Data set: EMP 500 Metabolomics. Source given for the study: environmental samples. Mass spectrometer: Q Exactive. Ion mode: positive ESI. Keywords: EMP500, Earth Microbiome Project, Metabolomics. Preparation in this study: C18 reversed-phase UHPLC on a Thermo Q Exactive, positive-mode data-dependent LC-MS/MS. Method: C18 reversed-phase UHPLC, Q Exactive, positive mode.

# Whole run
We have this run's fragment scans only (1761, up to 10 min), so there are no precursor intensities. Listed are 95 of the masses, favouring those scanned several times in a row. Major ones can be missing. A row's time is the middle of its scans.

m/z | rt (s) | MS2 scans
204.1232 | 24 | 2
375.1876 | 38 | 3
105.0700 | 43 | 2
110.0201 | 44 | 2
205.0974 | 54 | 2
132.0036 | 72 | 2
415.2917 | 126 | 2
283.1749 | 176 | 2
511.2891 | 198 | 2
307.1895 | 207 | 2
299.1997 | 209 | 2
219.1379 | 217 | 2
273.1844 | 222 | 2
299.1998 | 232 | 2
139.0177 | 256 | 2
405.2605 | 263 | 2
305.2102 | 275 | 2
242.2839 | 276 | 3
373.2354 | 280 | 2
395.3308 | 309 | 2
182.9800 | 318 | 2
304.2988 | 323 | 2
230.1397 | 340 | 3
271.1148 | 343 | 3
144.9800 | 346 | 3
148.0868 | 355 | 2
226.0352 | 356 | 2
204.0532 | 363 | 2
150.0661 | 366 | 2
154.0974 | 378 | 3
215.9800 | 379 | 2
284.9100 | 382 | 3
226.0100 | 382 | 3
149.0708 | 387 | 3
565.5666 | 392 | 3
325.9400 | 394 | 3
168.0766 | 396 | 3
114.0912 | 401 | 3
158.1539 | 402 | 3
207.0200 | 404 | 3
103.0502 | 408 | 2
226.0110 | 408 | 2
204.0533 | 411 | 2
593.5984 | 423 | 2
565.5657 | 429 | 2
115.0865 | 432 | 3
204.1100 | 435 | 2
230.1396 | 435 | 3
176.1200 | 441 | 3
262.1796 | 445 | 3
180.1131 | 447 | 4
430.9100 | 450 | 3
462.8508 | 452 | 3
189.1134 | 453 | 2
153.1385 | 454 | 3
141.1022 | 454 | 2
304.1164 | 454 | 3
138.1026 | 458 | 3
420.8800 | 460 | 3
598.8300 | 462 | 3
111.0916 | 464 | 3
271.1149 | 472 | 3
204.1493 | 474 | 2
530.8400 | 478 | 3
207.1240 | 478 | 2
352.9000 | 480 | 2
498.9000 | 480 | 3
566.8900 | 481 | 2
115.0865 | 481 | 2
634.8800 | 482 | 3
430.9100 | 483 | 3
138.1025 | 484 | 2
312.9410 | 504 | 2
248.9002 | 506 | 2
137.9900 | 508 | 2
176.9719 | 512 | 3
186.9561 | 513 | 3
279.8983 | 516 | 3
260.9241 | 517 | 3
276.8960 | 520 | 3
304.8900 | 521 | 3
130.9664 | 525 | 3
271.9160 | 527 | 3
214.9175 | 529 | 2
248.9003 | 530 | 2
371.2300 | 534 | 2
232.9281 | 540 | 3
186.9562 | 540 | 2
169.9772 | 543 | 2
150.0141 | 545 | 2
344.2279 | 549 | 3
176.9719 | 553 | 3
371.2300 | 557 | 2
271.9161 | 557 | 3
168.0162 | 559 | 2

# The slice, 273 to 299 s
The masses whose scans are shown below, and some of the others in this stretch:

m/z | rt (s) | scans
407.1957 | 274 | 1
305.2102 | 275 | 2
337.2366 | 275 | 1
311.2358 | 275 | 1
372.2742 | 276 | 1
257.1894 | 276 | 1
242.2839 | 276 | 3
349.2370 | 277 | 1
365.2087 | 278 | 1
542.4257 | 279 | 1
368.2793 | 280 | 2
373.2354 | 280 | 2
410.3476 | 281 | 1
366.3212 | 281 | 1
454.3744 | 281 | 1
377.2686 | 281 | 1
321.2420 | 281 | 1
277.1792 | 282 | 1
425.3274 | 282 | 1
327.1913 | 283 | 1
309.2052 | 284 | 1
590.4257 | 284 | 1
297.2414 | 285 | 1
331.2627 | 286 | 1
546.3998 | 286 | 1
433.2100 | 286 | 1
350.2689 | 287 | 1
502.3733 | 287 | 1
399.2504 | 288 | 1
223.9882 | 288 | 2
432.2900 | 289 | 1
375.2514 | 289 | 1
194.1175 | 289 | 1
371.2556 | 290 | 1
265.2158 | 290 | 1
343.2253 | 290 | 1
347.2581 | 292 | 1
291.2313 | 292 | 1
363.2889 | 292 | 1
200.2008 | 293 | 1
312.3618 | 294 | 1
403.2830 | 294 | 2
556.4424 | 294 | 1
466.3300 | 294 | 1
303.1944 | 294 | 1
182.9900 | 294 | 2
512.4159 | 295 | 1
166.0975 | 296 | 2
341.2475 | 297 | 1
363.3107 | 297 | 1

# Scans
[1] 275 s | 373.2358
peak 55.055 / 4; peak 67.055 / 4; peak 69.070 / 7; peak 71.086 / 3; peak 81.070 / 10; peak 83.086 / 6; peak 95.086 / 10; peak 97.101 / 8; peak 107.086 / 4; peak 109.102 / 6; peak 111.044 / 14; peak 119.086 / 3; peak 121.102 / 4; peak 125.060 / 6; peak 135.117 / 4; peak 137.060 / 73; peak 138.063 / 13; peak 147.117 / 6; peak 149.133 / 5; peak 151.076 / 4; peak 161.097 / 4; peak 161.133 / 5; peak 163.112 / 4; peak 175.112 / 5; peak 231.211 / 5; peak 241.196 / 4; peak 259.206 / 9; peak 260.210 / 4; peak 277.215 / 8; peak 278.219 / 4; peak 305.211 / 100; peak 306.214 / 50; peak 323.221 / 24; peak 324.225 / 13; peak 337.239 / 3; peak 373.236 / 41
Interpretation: The ion is C21H34NaO4+. This ion alone may not settle the call. Estimated probability 0.96.
Assigned peaks: m/z 67.055 C5H7+ | m/z 69.070 C5H9+ | m/z 81.070 C6H9+ | m/z 83.086 C6H11+ | m/z 95.086 C7H11+ | m/z 97.101 C7H13+ | m/z 109.102 C8H13+ | m/z 111.044 C6H7O2+ | m/z 125.060 C7H9O2+ | m/z 137.060 C8H9O2+ | m/z 147.117 C11H15+ | m/z 149.133 C11H17+ | m/z 161.097 C11H13O+ | m/z 161.133 C12H17+ | m/z 175.112 C12H15O+ | m/z 231.211 C17H27+ | m/z 259.206 C18H27O+ | m/z 373.236 C21H34NaO4+ precursor

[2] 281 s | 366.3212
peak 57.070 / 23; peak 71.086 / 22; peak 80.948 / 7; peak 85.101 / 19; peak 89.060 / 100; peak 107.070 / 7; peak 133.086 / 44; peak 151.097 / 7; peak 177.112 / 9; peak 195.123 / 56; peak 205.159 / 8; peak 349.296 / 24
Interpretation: Ion C19H44NO5+, likely [M+NH4]+ of C19H40O5; structure open. Estimated probability 0.99. Class: Organooxygen compounds.
Possible structures for C19H40O5 [M+NH4]+ (probability): 2-[2-[2-(2-undecoxyethoxy)ethoxy]ethoxy]ethanol, CCCCCCCCCCCOCCOCCOCCOCCO (50%) | 2-[2-[2-[2-(9-methyldecoxy)ethoxy]ethoxy]ethoxy]ethanol, CC(C)CCCCCCCCOCCOCCOCCOCCO (4%) | none of these (46%)
Assigned peaks: m/z 57.070 C4H9+ | m/z 71.086 C5H11+ | m/z 85.101 C6H13+ | m/z 107.070 C4H11O3+ | m/z 151.097 C6H15O4+ | m/z 195.123 C8H19O5+ | m/z 349.296 C19H41O5+ loss of NH3

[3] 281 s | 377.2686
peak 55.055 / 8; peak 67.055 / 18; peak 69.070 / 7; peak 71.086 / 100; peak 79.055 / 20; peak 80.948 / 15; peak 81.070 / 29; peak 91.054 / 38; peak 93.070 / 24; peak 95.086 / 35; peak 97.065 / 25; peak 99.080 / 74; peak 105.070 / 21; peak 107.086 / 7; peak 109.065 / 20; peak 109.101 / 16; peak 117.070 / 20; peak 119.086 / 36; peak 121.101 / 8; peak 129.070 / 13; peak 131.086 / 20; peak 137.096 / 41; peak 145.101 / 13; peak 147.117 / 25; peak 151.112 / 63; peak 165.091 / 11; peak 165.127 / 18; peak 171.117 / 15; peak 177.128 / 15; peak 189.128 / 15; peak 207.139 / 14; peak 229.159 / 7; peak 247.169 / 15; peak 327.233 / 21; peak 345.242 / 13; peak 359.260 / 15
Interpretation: The ion is C23H37O4+. Estimated probability 0.99.
Assigned peaks: m/z 55.055 C4H7+ | m/z 67.055 C5H7+ | m/z 69.070 C5H9+ | m/z 71.086 C5H11+ | m/z 79.055 C6H7+ | m/z 81.070 C6H9+ | m/z 91.054 C7H7+ | m/z 93.070 C7H9+ | m/z 95.086 C7H11+ | m/z 97.065 C6H9O+ | m/z 99.080 C6H11O+ | m/z 105.070 C8H9+ | m/z 107.086 C8H11+ | m/z 109.065 C7H9O+ | m/z 109.101 C8H13+ | m/z 117.070 C9H9+ | m/z 119.086 C9H11+ | m/z 121.101 C9H13+ | m/z 129.070 C10H9+ | m/z 131.086 C10H11+ | m/z 137.096 C9H13O+ | m/z 145.101 C11H13+ | m/z 147.117 C11H15+ | m/z 151.112 C10H15O+ | m/z 165.091 C10H13O2+ | m/z 165.127 C11H17O+ | m/z 171.117 C13H15+ | m/z 177.128 C12H17O+ | m/z 189.128 C13H17O+ | m/z 207.139 C13H19O2+ | m/z 229.159 C16H21O+ | m/z 247.169 C16H23O2+ | m/z 327.233 C22H31O2+ | m/z 345.242 C22H33O3+ loss of CH4O | m/z 359.260 C23H35O3+ loss of H2O

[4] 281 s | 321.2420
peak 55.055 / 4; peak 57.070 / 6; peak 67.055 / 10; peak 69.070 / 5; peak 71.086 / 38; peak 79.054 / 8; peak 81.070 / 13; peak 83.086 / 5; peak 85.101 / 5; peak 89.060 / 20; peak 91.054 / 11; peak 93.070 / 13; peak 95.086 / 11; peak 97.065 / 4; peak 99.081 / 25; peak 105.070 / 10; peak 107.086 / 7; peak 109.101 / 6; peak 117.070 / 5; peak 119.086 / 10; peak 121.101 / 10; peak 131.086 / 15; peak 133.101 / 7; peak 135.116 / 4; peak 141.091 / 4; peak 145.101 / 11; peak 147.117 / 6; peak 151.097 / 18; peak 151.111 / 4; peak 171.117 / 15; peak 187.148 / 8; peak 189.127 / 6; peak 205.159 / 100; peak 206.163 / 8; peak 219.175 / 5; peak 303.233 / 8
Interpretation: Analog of FA 18:3;O; mass difference +26.0157, +C2H2. Likely C20H32O3, observed as [M+H]+. Suggests C2H2 more (two carbons and a double bond). The link is tentative.
Assigned peaks: m/z 55.055 C4H7+ | m/z 67.055 C5H7+ | m/z 69.070 C5H9+ | m/z 71.086 C5H11+ | m/z 79.054 C6H7+ | m/z 81.070 C6H9+ | m/z 83.086 C6H11+ | m/z 91.054 C7H7+ | m/z 93.070 C7H9+ | m/z 95.086 C7H11+ | m/z 97.065 C6H9O+ | m/z 99.081 C6H11O+ | m/z 105.070 C8H9+ | m/z 107.086 C8H11+ | m/z 109.101 C8H13+ | m/z 117.070 C9H9+ | m/z 119.086 C9H11+ | m/z 121.101 C9H13+ | m/z 131.086 C10H11+ | m/z 133.101 C10H13+ | m/z 135.116 C10H15+ | m/z 141.091 C8H13O2+ | m/z 145.101 C11H13+ | m/z 147.117 C11H15+ | m/z 151.111 C10H15O+ | m/z 171.117 C13H15+ | m/z 187.148 C14H19+ | m/z 189.127 C13H17O+ | m/z 205.159 C14H21O+ | m/z 303.233 C20H31O2+ loss of H2O

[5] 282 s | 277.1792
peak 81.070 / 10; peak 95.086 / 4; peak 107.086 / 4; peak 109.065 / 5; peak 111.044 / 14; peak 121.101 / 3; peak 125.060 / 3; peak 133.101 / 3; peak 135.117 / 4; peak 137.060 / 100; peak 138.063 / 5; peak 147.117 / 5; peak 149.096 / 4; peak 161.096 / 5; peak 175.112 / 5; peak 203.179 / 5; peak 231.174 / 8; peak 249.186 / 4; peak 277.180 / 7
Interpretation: The ion is C17H25O3+. May be an in-source fragment. Estimated probability 1.00.
Assigned peaks: m/z 81.070 C6H9+ | m/z 95.086 C7H11+ | m/z 109.065 C7H9O+ | m/z 111.044 C6H7O2+ | m/z 137.060 C8H9O2+ | m/z 147.117 C11H15+ | m/z 161.096 C11H13O+ | m/z 175.112 C12H15O+ | m/z 203.179 C15H23+ loss of C2H2O3 | m/z 231.174 C16H23O+ loss of CH2O2 | m/z 277.180 C17H25O3+ precursor

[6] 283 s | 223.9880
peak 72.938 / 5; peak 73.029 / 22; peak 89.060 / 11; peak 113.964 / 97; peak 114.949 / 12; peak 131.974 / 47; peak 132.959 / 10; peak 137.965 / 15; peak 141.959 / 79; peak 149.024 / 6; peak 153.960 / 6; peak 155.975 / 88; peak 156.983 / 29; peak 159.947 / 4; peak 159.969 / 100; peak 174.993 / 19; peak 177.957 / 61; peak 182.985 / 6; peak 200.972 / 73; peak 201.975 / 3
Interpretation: Reads as inorganic or metal-containing ion. Estimated probability 0.80.

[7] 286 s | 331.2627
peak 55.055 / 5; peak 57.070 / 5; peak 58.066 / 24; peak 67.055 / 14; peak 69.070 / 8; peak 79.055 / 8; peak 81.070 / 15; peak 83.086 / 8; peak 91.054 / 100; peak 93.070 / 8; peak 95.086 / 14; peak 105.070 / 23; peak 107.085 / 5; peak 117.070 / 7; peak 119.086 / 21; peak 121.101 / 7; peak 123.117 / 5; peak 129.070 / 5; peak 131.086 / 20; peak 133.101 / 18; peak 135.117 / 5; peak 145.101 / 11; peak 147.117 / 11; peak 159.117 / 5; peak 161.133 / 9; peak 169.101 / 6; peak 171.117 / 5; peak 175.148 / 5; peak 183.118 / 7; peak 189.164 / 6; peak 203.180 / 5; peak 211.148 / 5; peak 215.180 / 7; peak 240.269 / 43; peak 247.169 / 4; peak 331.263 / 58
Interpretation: The ion is C22H35O2+. Estimated probability 1.00.
Assigned peaks: m/z 55.055 C4H7+ | m/z 57.070 C4H9+ | m/z 67.055 C5H7+ | m/z 69.070 C5H9+ | m/z 79.055 C6H7+ | m/z 81.070 C6H9+ | m/z 83.086 C6H11+ | m/z 91.054 C7H7+ | m/z 93.070 C7H9+ | m/z 95.086 C7H11+ | m/z 105.070 C8H9+ | m/z 107.085 C8H11+ | m/z 117.070 C9H9+ | m/z 119.086 C9H11+ | m/z 121.101 C9H13+ | m/z 123.117 C9H15+ | m/z 129.070 C10H9+ | m/z 131.086 C10H11+ | m/z 133.101 C10H13+ | m/z 135.117 C10H15+ | m/z 145.101 C11H13+ | m/z 147.117 C11H15+ | m/z 159.117 C12H15+ | m/z 161.133 C12H17+ | m/z 169.101 C13H13+ | m/z 171.117 C13H15+ | m/z 175.148 C13H19+ | m/z 189.164 C14H21+ | m/z 203.180 C15H23+ | m/z 215.180 C16H23+ | m/z 247.169 C16H23O2+ loss of C6H12 | m/z 331.263 C22H35O2+ precursor

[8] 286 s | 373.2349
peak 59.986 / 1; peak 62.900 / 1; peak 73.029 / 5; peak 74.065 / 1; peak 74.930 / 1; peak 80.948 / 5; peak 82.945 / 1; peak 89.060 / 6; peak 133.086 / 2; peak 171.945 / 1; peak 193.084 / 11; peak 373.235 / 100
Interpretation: Best ion formula, uncertain: C21H34NaO4+. Estimated probability 0.51.
Assigned peaks: m/z 73.029 C3H5O2+ | m/z 193.084 C9H14NaO3+ | m/z 373.235 C21H34NaO4+ precursor

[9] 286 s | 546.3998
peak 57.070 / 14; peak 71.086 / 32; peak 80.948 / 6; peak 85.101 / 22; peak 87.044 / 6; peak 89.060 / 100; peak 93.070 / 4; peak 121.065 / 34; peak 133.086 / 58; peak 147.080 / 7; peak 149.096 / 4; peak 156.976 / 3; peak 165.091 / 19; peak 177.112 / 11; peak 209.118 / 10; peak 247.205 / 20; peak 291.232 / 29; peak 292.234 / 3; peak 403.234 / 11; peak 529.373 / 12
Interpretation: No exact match. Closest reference: Nonoxynol-9, CCCCCCCCCc1ccc(OCCOCCOCCOCCOCCOCCOCCOCCOCCO)cc1 ([M+NH4]+ 634.4525), shifted by -88.0524 (-C4H8O2). So [M+NH4]+ of C29H52O8. The link is tentative.
Assigned peaks: m/z 57.070 C4H9+ | m/z 71.086 C5H11+ | m/z 85.101 C6H13+ | m/z 87.044 C4H7O2+ | m/z 93.070 C7H9+ | m/z 121.065 C8H9O+ | m/z 147.080 C10H11O+ | m/z 149.096 C10H13O+ | m/z 165.091 C10H13O2+ | m/z 209.118 C12H17O3+ | m/z 247.205 C17H27O+ | m/z 291.232 C19H31O2+ | m/z 403.234 C20H35O8+ | m/z 529.373 C29H53O8+ loss of NH3

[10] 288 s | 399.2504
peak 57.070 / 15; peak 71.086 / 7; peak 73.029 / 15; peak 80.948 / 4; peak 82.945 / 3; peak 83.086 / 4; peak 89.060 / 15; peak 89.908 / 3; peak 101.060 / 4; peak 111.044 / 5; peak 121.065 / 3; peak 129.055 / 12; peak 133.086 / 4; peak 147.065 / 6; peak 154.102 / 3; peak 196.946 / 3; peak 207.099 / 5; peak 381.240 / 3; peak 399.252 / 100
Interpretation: The ion is C25H35O4+. Estimated probability 0.93. Class: Prenol lipids. This scan alone may not settle the call.
Assigned peaks: m/z 57.070 C4H9+ | m/z 71.086 C5H11+ | m/z 73.029 C3H5O2+ | m/z 83.086 C6H11+ | m/z 101.060 C5H9O2+ | m/z 111.044 C6H7O2+ | m/z 121.065 C8H9O+ | m/z 129.055 C6H9O3+ | m/z 147.065 C6H11O4+ | m/z 399.252 C25H35O4+ precursor

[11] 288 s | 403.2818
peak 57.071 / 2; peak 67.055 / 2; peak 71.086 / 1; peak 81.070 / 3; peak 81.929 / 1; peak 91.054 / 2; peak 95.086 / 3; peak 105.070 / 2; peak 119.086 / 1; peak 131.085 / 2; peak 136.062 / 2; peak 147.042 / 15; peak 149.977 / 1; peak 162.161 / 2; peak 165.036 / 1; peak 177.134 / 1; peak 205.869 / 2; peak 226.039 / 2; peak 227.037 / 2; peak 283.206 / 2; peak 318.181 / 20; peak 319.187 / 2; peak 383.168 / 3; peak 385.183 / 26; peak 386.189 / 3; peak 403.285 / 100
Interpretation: Best ion formula, uncertain: C23H40NaO4+. Estimated probability 0.51.
Assigned peaks: m/z 57.071 C4H9+ | m/z 67.055 C5H7+ | m/z 71.086 C5H11+ | m/z 81.070 C6H9+ | m/z 91.054 C7H7+ | m/z 95.086 C7H11+ | m/z 105.070 C8H9+ | m/z 119.086 C9H11+ | m/z 131.085 C10H11+ | m/z 147.042 C7H8NaO2+ | m/z 283.206 C20H27O+ | m/z 318.181 C17H27NaO4+• | m/z 403.285 C23H40NaO4+ precursor

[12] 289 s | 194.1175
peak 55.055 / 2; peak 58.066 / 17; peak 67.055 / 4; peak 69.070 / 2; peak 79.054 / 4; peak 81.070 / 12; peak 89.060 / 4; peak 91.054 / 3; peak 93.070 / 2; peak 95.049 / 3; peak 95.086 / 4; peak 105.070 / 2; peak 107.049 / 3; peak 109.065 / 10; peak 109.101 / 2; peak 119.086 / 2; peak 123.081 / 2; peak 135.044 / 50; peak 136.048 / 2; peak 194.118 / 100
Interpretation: The ion is C11H16NO2+. Estimated probability 1.00.
Assigned peaks: m/z 55.055 C4H7+ | m/z 58.066 C3H8N+ | m/z 67.055 C5H7+ | m/z 79.054 C6H7+ | m/z 81.070 C6H9+ | m/z 91.054 C7H7+ | m/z 93.070 C7H9+ | m/z 95.049 C6H7O+ loss of C5H9NO | m/z 95.086 C7H11+ loss of C4H5NO2 | m/z 105.070 C8H9+ loss of C3H7NO2 | m/z 107.049 C7H7O+ loss of C4H9NO | m/z 109.065 C7H9O+ loss of C4H7NO | m/z 119.086 C9H11+ loss of C2H5NO2 | m/z 135.044 C8H7O2+ loss of C3H9N | m/z 194.118 C11H16NO2+ precursor

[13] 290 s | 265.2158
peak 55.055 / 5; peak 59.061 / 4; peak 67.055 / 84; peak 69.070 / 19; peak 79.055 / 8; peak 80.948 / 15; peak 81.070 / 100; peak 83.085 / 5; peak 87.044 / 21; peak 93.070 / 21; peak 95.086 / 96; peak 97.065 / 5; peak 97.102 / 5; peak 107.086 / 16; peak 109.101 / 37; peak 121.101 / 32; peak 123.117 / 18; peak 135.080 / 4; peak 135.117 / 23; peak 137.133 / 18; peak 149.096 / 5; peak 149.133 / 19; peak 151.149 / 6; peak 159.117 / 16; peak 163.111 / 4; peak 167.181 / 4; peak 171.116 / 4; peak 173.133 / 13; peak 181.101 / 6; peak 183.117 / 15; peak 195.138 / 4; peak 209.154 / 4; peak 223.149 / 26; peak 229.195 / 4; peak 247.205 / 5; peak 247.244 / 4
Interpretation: The ion is C17H29O2+. Estimated probability 1.00. Class: Fatty Acyls.
Assigned peaks: m/z 55.055 C4H7+ | m/z 67.055 C5H7+ | m/z 69.070 C5H9+ | m/z 79.055 C6H7+ | m/z 81.070 C6H9+ | m/z 83.085 C6H11+ | m/z 87.044 C4H7O2+ | m/z 93.070 C7H9+ | m/z 95.086 C7H11+ | m/z 97.065 C6H9O+ | m/z 97.102 C7H13+ | m/z 107.086 C8H11+ | m/z 109.101 C8H13+ | m/z 121.101 C9H13+ | m/z 123.117 C9H15+ | m/z 135.080 C9H11O+ | m/z 135.117 C10H15+ | m/z 137.133 C10H17+ | m/z 149.096 C10H13O+ | m/z 149.133 C11H17+ | m/z 151.149 C11H19+ | m/z 163.111 C11H15O+ | m/z 167.181 C12H23+ loss of C5H6O2 | m/z 209.154 C13H21O2+ loss of C4H8 | m/z 229.195 C17H25+ loss of 2 H2O | m/z 247.205 C17H27O+ loss of H2O

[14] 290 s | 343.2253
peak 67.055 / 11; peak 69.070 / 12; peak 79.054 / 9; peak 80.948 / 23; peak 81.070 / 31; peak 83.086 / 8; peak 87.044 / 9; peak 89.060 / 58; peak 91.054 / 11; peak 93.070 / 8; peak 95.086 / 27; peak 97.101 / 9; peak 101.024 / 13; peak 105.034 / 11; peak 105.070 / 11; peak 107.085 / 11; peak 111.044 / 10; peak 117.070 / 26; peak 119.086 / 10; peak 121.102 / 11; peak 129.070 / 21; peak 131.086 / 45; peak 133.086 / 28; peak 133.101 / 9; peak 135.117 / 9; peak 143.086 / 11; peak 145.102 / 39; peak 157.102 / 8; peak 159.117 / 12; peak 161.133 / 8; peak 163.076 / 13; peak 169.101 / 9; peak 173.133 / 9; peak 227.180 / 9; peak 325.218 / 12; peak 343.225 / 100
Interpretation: The ion is C22H31O3+. Estimated probability 1.00.
Assigned peaks: m/z 67.055 C5H7+ | m/z 69.070 C5H9+ | m/z 79.054 C6H7+ | m/z 81.070 C6H9+ | m/z 83.086 C6H11+ | m/z 87.044 C4H7O2+ | m/z 91.054 C7H7+ | m/z 93.070 C7H9+ | m/z 95.086 C7H11+ | m/z 97.101 C7H13+ | m/z 101.024 C4H5O3+ | m/z 105.034 C7H5O+ | m/z 105.070 C8H9+ | m/z 107.085 C8H11+ | m/z 111.044 C6H7O2+ | m/z 117.070 C9H9+ | m/z 119.086 C9H11+ | m/z 121.102 C9H13+ | m/z 129.070 C10H9+ | m/z 131.086 C10H11+ | m/z 133.101 C10H13+ | m/z 135.117 C10H15+ | m/z 143.086 C11H11+ | m/z 145.102 C11H13+ | m/z 157.102 C12H13+ | m/z 159.117 C12H15+ | m/z 161.133 C12H17+ | m/z 163.076 C10H11O2+ | m/z 169.101 C13H13+ | m/z 173.133 C13H17+ | m/z 227.180 C17H23+ | m/z 325.218 C22H29O2+ loss of H2O | m/z 343.225 C22H31O3+ precursor

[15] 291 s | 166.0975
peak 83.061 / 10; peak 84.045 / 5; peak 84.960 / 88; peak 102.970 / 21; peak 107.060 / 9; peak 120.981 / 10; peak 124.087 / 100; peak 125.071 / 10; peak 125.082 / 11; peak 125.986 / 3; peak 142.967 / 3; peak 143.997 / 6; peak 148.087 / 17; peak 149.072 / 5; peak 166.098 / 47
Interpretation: Best ion formula, uncertain: C8H12N3O+.

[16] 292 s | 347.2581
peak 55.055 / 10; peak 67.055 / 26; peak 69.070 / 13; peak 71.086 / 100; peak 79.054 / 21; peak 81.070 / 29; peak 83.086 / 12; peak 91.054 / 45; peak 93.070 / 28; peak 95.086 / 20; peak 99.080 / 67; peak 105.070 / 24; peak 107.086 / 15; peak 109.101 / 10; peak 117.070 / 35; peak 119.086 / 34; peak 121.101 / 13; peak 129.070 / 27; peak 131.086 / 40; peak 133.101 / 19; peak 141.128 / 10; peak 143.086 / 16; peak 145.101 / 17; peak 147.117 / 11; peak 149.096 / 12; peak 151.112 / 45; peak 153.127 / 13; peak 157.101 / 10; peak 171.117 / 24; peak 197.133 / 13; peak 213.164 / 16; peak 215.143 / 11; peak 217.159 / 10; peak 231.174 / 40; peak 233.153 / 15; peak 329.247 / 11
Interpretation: The ion is C22H35O3+. Estimated probability 1.00.
Assigned peaks: m/z 55.055 C4H7+ | m/z 67.055 C5H7+ | m/z 69.070 C5H9+ | m/z 71.086 C5H11+ | m/z 79.054 C6H7+ | m/z 81.070 C6H9+ | m/z 83.086 C6H11+ | m/z 91.054 C7H7+ | m/z 93.070 C7H9+ | m/z 95.086 C7H11+ | m/z 99.080 C6H11O+ | m/z 105.070 C8H9+ | m/z 107.086 C8H11+ | m/z 109.101 C8H13+ | m/z 117.070 C9H9+ | m/z 119.086 C9H11+ | m/z 121.101 C9H13+ | m/z 129.070 C10H9+ | m/z 131.086 C10H11+ | m/z 133.101 C10H13+ | m/z 141.128 C9H17O+ | m/z 143.086 C11H11+ | m/z 145.101 C11H13+ | m/z 147.117 C11H15+ | m/z 149.096 C10H13O+ | m/z 151.112 C10H15O+ | m/z 153.127 C10H17O+ | m/z 157.101 C12H13+ | m/z 171.117 C13H15+ | m/z 213.164 C16H21+ | m/z 215.143 C15H19O+ | m/z 217.159 C15H21O+ | m/z 231.174 C16H23O+ | m/z 233.153 C15H21O2+ | m/z 329.247 C22H33O2+ loss of H2O

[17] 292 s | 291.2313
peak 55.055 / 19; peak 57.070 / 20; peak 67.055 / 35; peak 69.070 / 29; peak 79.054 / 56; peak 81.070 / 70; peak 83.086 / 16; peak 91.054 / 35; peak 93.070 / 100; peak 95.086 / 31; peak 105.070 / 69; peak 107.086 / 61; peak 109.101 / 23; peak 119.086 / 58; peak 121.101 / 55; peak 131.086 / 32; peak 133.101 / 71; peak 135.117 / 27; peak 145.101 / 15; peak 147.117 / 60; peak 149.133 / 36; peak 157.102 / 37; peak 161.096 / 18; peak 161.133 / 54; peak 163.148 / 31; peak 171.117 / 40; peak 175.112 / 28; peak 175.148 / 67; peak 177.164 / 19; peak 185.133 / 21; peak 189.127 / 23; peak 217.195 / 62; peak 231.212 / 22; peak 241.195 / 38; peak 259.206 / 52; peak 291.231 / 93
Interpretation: The ion is C19H31O2+. Estimated probability 1.00.
Assigned peaks: m/z 55.055 C4H7+ | m/z 57.070 C4H9+ | m/z 67.055 C5H7+ | m/z 69.070 C5H9+ | m/z 79.054 C6H7+ | m/z 81.070 C6H9+ | m/z 83.086 C6H11+ | m/z 91.054 C7H7+ | m/z 93.070 C7H9+ | m/z 95.086 C7H11+ | m/z 105.070 C8H9+ | m/z 107.086 C8H11+ | m/z 109.101 C8H13+ | m/z 119.086 C9H11+ | m/z 121.101 C9H13+ | m/z 131.086 C10H11+ | m/z 133.101 C10H13+ | m/z 135.117 C10H15+ | m/z 145.101 C11H13+ | m/z 147.117 C11H15+ | m/z 149.133 C11H17+ | m/z 157.102 C12H13+ | m/z 161.096 C11H13O+ | m/z 161.133 C12H17+ | m/z 163.148 C12H19+ | m/z 175.112 C12H15O+ | m/z 175.148 C13H19+ | m/z 177.164 C13H21+ | m/z 189.127 C13H17O+ | m/z 217.195 C16H25+ loss of C3H6O2 | m/z 231.212 C17H27+ loss of C2H4O2 | m/z 241.195 C18H25+ | m/z 259.206 C18H27O+ loss of CH4O | m/z 291.231 C19H31O2+ precursor

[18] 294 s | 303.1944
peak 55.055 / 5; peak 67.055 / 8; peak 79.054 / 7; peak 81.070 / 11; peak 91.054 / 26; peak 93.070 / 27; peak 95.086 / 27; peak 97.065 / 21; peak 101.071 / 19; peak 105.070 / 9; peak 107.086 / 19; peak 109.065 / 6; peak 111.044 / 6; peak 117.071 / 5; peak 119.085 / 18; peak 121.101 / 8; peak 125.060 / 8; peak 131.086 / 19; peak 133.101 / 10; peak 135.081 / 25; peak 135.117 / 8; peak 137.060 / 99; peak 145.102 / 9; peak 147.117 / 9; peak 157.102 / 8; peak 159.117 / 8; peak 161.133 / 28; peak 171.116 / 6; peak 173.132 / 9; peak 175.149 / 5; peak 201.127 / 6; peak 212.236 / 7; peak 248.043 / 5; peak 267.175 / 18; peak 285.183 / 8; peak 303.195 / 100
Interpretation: Ion C19H27O3+, likely [M+H]+ of C19H26O3; structure open. Estimated probability 0.75. Class: Steroids and steroid derivatives.
Assigned peaks: m/z 55.055 C4H7+ | m/z 67.055 C5H7+ | m/z 79.054 C6H7+ | m/z 81.070 C6H9+ | m/z 91.054 C7H7+ | m/z 93.070 C7H9+ | m/z 95.086 C7H11+ | m/z 97.065 C6H9O+ | m/z 105.070 C8H9+ | m/z 107.086 C8H11+ | m/z 109.065 C7H9O+ | m/z 111.044 C6H7O2+ | m/z 117.071 C9H9+ | m/z 119.085 C9H11+ | m/z 121.101 C9H13+ | m/z 125.060 C7H9O2+ | m/z 131.086 C10H11+ | m/z 133.101 C10H13+ | m/z 135.081 C9H11O+ | m/z 135.117 C10H15+ | m/z 137.060 C8H9O2+ | m/z 145.102 C11H13+ | m/z 147.117 C11H15+ | m/z 157.102 C12H13+ | m/z 159.117 C12H15+ | m/z 161.133 C12H17+ | m/z 171.116 C13H15+ | m/z 173.132 C13H17+ | m/z 175.149 C13H19+ | m/z 201.127 C14H17O+ | m/z 267.175 C19H23O+ loss of 2 H2O | m/z 285.183 C19H25O2+ loss of H2O | m/z 303.195 C19H27O3+ precursor

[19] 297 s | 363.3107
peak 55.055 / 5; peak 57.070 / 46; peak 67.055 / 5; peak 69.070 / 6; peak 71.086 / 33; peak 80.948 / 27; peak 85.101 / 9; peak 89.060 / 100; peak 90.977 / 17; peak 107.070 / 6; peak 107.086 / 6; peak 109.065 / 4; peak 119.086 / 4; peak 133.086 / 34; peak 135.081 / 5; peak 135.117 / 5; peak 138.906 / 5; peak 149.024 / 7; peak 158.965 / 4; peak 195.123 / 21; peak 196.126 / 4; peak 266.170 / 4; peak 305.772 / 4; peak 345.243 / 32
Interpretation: [M+H]+ of C20H42O5. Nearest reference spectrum 3,6,9,12-Tetraoxatetracosan-1-ol, CCCCCCCCCCCCOCCOCCOCCOCCO; the fit is partial, so an isomer is as likely. The spectrum does not place double bonds or branches.
Assigned peaks: m/z 55.055 C4H7+ | m/z 57.070 C4H9+ | m/z 69.070 C5H9+ | m/z 71.086 C5H11+ | m/z 85.101 C6H13+ | m/z 107.070 C4H11O3+ | m/z 195.123 C8H19O5+

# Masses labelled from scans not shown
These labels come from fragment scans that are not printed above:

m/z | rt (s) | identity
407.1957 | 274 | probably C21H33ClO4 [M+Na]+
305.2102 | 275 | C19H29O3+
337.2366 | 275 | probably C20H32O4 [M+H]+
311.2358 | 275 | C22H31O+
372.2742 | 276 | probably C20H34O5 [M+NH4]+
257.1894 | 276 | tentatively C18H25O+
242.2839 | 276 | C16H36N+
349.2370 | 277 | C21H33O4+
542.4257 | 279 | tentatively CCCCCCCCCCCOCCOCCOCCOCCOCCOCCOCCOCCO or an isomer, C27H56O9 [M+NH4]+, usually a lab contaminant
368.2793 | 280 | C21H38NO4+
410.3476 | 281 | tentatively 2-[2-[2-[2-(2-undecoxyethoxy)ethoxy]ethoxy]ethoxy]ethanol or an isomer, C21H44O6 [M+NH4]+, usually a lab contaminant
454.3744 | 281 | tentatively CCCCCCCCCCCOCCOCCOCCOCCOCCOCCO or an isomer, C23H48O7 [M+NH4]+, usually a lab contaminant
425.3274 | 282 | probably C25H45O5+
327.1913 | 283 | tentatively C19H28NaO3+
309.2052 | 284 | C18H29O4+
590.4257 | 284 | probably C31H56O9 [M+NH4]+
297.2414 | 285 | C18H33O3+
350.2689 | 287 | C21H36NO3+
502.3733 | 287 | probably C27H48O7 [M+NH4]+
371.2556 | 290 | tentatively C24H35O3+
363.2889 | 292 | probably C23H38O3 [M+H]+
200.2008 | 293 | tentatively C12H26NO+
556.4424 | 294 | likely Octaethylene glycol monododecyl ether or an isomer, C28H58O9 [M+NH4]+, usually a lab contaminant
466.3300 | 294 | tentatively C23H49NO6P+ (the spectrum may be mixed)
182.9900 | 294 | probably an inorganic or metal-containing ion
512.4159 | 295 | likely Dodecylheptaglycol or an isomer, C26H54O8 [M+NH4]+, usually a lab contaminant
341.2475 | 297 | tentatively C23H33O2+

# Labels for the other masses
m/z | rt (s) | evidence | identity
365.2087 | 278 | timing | probably [M+2Na-H]+ of the molecule that gives 321.2420 (C20H32O3)
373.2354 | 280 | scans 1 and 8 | probably C21H34NaO4+
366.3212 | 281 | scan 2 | probably C19H40O5 [M+NH4]+, in a PEG-type series, so probably a contaminant
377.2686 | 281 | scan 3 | C23H37O4+
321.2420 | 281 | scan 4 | probably C20H32O3 [M+H]+
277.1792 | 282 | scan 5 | C17H25O3+
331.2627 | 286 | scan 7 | C22H35O2+
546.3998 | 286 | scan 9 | probably C29H52O8 [M+NH4]+
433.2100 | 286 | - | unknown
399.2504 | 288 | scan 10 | probably C25H35O4+
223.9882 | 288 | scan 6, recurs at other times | probably an inorganic or metal-containing ion (perhaps background, or a peak's tail)
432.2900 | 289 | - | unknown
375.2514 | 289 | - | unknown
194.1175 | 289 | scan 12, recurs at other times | C11H16NO2+ (perhaps background, or a peak's tail)
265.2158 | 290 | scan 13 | C17H29O2+
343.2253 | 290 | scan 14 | C22H31O3+
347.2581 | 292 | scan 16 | C22H35O3+
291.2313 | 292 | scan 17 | C19H31O2+
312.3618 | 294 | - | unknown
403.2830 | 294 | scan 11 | tentatively C23H40NaO4+
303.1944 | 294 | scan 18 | probably C19H26O3 [M+H]+
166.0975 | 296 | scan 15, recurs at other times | tentatively C8H12N3O+ (perhaps background, or a peak's tail)
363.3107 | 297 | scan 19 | tentatively 3,6,9,12-Tetraoxatetracosan-1-ol or an isomer, C20H42O5 [M+H]+, usually a lab contaminant

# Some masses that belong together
- At 281 s, 2 masses probably come from one molecule, C20H32O3: 321.2420 [M+H]+ and 365.2087 [M+2Na-H]+.